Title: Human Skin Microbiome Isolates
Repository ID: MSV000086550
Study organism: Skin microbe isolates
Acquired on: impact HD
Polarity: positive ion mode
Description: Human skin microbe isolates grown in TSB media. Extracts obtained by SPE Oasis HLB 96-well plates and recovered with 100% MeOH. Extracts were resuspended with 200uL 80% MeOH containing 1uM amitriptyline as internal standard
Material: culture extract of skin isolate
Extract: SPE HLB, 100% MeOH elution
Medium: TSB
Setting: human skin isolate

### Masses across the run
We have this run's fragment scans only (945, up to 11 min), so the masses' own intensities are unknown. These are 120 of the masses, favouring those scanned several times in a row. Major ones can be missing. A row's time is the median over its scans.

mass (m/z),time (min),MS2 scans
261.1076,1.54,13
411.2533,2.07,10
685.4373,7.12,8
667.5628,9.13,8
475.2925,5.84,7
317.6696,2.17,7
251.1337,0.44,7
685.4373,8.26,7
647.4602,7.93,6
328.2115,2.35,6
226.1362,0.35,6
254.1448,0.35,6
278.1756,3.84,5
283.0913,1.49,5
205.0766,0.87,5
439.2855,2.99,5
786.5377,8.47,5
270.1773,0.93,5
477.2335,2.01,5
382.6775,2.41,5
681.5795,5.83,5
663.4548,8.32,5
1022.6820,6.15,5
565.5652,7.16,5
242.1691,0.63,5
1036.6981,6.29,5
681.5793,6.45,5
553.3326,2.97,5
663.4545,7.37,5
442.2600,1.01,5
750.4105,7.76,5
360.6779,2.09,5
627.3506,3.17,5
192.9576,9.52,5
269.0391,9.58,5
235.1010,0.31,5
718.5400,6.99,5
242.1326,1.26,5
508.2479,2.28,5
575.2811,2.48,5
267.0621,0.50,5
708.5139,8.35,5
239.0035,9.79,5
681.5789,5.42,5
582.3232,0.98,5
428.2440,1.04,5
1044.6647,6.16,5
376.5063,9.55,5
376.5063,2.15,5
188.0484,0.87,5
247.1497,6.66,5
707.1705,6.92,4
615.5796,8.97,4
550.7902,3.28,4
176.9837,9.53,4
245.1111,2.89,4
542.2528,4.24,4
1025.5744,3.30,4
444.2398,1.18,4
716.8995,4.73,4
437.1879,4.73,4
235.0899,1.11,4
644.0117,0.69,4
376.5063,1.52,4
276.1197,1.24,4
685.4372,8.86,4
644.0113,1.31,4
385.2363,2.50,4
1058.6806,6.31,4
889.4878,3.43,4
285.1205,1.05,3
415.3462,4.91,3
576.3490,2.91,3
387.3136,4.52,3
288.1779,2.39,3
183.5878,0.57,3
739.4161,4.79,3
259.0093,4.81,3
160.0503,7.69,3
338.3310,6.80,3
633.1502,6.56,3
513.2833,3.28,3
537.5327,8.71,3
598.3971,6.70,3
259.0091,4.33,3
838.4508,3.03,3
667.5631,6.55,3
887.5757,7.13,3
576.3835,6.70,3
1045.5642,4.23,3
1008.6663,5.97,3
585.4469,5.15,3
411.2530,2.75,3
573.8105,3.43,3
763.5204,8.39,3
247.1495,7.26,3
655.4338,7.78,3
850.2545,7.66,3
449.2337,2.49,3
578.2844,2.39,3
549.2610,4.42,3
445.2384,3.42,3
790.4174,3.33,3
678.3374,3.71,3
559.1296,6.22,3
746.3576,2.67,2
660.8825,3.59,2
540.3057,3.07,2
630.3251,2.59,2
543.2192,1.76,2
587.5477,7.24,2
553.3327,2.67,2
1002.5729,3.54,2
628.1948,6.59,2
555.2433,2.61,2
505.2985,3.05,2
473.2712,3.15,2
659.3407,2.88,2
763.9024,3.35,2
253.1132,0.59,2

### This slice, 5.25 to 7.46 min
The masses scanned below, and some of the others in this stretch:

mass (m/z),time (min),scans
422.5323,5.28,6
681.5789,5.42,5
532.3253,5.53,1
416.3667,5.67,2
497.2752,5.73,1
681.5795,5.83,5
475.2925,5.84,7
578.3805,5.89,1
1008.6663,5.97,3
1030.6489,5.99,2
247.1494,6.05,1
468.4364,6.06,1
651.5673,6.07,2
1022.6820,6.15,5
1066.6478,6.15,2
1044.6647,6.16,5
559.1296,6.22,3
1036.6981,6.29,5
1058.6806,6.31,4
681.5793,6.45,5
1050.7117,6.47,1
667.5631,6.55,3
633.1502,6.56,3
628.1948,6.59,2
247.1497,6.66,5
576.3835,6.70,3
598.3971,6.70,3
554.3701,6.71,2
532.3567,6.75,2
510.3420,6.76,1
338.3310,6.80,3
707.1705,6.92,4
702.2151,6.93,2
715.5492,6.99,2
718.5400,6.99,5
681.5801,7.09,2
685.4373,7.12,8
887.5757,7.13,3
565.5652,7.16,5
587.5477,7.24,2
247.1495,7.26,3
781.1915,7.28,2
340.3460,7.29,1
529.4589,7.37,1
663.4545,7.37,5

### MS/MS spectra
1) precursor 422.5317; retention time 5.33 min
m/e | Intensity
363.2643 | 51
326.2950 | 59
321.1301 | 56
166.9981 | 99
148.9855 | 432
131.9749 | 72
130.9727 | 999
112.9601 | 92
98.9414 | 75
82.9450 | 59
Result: Likely inorganic or metal-containing ion.

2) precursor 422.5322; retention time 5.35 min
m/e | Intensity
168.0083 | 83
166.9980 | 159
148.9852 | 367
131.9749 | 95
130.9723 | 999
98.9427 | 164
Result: Likely inorganic or metal-containing ion.

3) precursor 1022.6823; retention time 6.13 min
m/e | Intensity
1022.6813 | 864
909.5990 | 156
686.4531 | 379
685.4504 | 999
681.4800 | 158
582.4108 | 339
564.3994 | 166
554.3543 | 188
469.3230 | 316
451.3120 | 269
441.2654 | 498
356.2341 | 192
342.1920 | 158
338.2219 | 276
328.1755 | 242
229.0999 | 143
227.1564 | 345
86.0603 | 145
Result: By mass alone: 86.0603 C4H8NO+.

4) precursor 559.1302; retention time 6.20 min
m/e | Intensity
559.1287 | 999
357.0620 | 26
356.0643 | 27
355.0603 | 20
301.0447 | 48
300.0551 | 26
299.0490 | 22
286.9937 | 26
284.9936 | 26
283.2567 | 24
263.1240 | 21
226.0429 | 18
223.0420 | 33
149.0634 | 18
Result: Ion formula probably C26H25ClN6NaO3S+. This scan alone may not settle the call.
Possible structures for C26H25ClN6O3S [M+Na]+ (probability):
- N#CCCN(C1CCCC1)S(=O)(=O)c1ccc(Nc2ncc3c(n2)-c2ccc(Cl)cc2NC(=O)C3)cc1: 0.08
- [C-]#[N+]CCN(C1CCCC1)S(=O)(=O)c1ccc(Nc2ncc3c(n2)-c2ccc(Cl)cc2NC(=O)C3)cc1: 0.03
- none of these: 0.89
Peaks:
- 559.1287 C26H25ClN6NaO3S+ precursor
- 357.0620 C17H11ClN6Na+
- 149.0634 C6H13O2S+

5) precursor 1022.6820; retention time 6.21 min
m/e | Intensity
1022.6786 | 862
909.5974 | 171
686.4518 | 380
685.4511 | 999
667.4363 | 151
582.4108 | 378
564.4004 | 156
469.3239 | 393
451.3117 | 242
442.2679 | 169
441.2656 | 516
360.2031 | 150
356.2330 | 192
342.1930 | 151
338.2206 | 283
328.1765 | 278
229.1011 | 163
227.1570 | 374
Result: No confident match or formula.

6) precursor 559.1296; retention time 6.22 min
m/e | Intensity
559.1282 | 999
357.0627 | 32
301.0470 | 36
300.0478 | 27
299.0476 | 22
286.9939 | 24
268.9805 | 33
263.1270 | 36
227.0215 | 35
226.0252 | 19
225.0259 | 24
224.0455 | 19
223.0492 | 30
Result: Ion formula probably C26H25ClN6NaO3S+. This scan alone may not settle the call.
Possible structures for C26H25ClN6O3S [M+Na]+ (probability):
- N#CCCN(C1CCCC1)S(=O)(=O)c1ccc(Nc2ncc3c(n2)-c2ccc(Cl)cc2NC(=O)C3)cc1: 0.08
- [C-]#[N+]CCN(C1CCCC1)S(=O)(=O)c1ccc(Nc2ncc3c(n2)-c2ccc(Cl)cc2NC(=O)C3)cc1: 0.03
- none of these: 0.89
Peaks:
- 559.1282 C26H25ClN6NaO3S+ precursor
- 300.0478 C19H10NOS+
- 286.9939 C10H5ClN4NaO3+
- 268.9805 C13H7ClNaOS+

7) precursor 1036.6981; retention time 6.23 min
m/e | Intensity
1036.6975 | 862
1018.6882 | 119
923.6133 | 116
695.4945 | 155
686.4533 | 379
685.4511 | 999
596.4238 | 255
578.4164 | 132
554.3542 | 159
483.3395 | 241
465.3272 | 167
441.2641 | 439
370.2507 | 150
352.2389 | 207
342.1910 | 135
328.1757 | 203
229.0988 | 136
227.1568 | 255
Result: Precursor loses H2O to 1018.6882.

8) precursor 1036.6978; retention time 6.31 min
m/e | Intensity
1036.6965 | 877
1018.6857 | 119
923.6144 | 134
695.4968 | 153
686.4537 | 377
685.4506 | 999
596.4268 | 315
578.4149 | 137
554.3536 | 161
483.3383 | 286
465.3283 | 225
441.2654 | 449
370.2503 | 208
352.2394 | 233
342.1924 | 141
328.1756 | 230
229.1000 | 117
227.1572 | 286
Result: Precursor loses H2O to 1018.6857.

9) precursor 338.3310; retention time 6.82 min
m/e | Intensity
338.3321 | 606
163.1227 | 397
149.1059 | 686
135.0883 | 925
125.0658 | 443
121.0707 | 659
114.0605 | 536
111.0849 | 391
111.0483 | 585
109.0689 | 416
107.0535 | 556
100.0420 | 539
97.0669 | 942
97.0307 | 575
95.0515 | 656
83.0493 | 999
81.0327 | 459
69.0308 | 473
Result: By mass alone: 83.0493 C5H7O+.

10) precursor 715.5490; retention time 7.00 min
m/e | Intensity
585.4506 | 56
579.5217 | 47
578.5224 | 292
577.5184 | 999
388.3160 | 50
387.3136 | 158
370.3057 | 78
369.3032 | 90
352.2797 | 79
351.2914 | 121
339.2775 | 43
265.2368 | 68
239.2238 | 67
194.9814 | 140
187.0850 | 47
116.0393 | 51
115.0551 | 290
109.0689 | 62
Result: Ion formula probably C40H71N6O5+. The call may need more than this one scan.
Peaks:
- 387.3136 C25H41NO2+•
- 370.3057 C20H40N3O3+
- 352.2797 C16H38N3O5+
- 351.2914 C25H37N+•
- 239.2238 C13H27N4+
- 115.0551 C9H7+

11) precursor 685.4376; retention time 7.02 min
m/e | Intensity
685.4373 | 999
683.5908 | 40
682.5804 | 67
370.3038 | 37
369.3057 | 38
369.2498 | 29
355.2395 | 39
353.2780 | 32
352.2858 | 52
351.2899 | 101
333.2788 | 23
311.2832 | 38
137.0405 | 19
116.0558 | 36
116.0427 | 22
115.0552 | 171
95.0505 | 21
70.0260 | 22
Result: The ion is C42H63NaO4P+. Another ion of the same compound would help confirm this.

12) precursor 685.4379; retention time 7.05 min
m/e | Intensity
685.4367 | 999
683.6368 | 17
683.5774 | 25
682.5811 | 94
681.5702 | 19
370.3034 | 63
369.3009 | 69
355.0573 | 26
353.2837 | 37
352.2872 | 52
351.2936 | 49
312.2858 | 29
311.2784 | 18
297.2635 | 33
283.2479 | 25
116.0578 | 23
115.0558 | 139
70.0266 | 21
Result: Ion formula probably C42H63NaO4P+. Another ion of the same compound would help confirm this.

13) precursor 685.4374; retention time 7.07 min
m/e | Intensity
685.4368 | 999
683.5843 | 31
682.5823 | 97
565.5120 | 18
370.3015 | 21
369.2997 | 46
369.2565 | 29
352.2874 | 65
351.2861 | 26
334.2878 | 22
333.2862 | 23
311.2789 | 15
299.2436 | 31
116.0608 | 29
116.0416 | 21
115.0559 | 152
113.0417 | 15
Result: The ion is C42H63NaO4P+. Another ion of the same compound would help confirm this.

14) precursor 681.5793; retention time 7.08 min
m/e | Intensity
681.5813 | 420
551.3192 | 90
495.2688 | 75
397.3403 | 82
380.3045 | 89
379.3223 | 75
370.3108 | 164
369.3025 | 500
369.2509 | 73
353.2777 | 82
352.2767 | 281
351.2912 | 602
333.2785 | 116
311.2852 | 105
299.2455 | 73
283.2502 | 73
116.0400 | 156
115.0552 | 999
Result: Ion formula probably C40H77N2O6+. The call may need more than this one scan.
Peaks:
- 681.5813 C40H77N2O6+ precursor
- 370.3108 C25H40NO+
- 369.3025 C25H39NO+•
- 352.2767 C25H36O+•
- 351.2912 C25H37N+•
- 333.2785 C22H37O2+
- 115.0552 C9H7+

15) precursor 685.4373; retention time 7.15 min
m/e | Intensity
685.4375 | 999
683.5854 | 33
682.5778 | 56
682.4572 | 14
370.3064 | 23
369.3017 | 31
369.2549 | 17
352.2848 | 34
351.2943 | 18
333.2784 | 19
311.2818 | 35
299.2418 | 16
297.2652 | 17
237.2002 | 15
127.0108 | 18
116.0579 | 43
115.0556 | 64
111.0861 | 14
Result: Ion formula probably C37H67O7P2+. This scan alone may not settle the call.

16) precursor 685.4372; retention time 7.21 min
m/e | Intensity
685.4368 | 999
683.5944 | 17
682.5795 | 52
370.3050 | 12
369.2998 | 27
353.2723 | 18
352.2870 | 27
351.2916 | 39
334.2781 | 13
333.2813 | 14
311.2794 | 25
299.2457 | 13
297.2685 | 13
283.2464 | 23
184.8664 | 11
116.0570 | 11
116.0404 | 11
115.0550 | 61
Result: Ion formula probably C37H67O7P2+. This scan alone may not settle the call.

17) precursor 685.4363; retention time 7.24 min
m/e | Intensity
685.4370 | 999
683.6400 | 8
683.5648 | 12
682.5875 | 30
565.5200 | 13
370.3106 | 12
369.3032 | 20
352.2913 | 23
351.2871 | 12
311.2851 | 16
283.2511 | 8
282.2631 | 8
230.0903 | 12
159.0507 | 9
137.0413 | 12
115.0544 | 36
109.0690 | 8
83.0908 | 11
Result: The ion is C42H63NaO4P+. Another ion of the same compound would help confirm this.

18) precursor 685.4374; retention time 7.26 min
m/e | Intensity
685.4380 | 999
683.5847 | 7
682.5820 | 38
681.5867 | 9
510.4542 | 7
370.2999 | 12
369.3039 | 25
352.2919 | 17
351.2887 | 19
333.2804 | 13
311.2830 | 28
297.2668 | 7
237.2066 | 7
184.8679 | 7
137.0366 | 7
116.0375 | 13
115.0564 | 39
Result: The ion is C42H63NaO4P+. Another ion of the same compound would help confirm this.

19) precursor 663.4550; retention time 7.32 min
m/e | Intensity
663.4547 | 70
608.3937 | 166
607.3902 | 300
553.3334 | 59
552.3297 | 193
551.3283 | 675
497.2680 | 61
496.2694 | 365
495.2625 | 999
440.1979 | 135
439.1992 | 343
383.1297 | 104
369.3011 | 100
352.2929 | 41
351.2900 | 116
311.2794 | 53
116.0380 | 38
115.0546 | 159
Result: The ion is C42H64O4P+. This scan alone may not settle the call.

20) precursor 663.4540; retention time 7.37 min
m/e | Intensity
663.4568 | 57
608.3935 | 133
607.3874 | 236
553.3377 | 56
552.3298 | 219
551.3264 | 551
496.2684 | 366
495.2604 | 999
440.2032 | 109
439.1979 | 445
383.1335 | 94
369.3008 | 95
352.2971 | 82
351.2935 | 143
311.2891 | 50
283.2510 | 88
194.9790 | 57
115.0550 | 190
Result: The ion is C42H64O4P+. This scan alone may not settle the call. Some main peaks are unassigned, so the spectrum may be mixed.

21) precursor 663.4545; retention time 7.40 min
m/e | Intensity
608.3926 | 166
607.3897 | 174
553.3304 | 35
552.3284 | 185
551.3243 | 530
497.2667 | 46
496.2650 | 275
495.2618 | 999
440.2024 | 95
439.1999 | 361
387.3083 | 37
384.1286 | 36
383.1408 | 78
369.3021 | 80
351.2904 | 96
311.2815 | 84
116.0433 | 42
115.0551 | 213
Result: The ion is C42H64O4P+. This scan alone may not settle the call.

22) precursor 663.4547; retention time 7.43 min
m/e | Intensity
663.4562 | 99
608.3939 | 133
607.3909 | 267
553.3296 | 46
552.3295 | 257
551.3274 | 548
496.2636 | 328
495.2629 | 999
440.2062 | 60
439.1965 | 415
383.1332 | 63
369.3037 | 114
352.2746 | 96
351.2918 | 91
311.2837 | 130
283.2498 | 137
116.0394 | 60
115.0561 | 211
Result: The ion is C42H64O4P+. This scan alone may not settle the call.

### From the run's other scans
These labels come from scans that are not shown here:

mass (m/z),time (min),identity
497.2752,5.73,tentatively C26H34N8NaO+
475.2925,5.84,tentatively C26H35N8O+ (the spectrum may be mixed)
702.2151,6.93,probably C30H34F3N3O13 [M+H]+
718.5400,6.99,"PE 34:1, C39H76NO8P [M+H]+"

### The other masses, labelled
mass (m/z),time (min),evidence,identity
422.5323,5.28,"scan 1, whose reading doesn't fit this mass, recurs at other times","not assigned (perhaps background, or a peak's tail)"
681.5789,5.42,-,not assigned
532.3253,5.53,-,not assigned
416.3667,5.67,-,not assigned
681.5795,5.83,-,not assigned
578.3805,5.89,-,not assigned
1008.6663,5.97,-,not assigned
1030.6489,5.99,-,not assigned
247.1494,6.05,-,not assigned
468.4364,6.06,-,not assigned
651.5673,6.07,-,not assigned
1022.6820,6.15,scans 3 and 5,not assigned
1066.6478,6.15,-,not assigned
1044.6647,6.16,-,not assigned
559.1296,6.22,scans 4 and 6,tentatively C26H25ClN6NaO3S+
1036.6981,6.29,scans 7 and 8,not assigned
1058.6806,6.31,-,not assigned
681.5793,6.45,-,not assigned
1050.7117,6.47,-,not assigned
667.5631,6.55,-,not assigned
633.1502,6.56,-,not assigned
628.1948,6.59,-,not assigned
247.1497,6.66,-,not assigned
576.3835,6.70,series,"probably an ethoxylated polymer, one of a series 44.026 Da apart in neutral mass"
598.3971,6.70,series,"probably an ethoxylated polymer, one of a series 44.026 Da apart in neutral mass"
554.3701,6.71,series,"probably an ethoxylated polymer, one of a series 44.026 Da apart in neutral mass"
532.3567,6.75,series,"probably an ethoxylated polymer, one of a series 44.026 Da apart in neutral mass"
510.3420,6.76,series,"probably an ethoxylated polymer, one of a series 44.026 Da apart in neutral mass"
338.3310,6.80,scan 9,not assigned
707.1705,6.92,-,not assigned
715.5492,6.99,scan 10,tentatively C40H71N6O5+
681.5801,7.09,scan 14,tentatively C40H77N2O6+
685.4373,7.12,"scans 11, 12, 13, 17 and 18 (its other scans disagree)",probably C42H63NaO4P+
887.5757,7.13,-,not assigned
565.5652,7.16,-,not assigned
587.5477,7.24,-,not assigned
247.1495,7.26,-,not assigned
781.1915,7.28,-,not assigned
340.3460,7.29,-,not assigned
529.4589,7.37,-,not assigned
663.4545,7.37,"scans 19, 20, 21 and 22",probably C42H64O4P+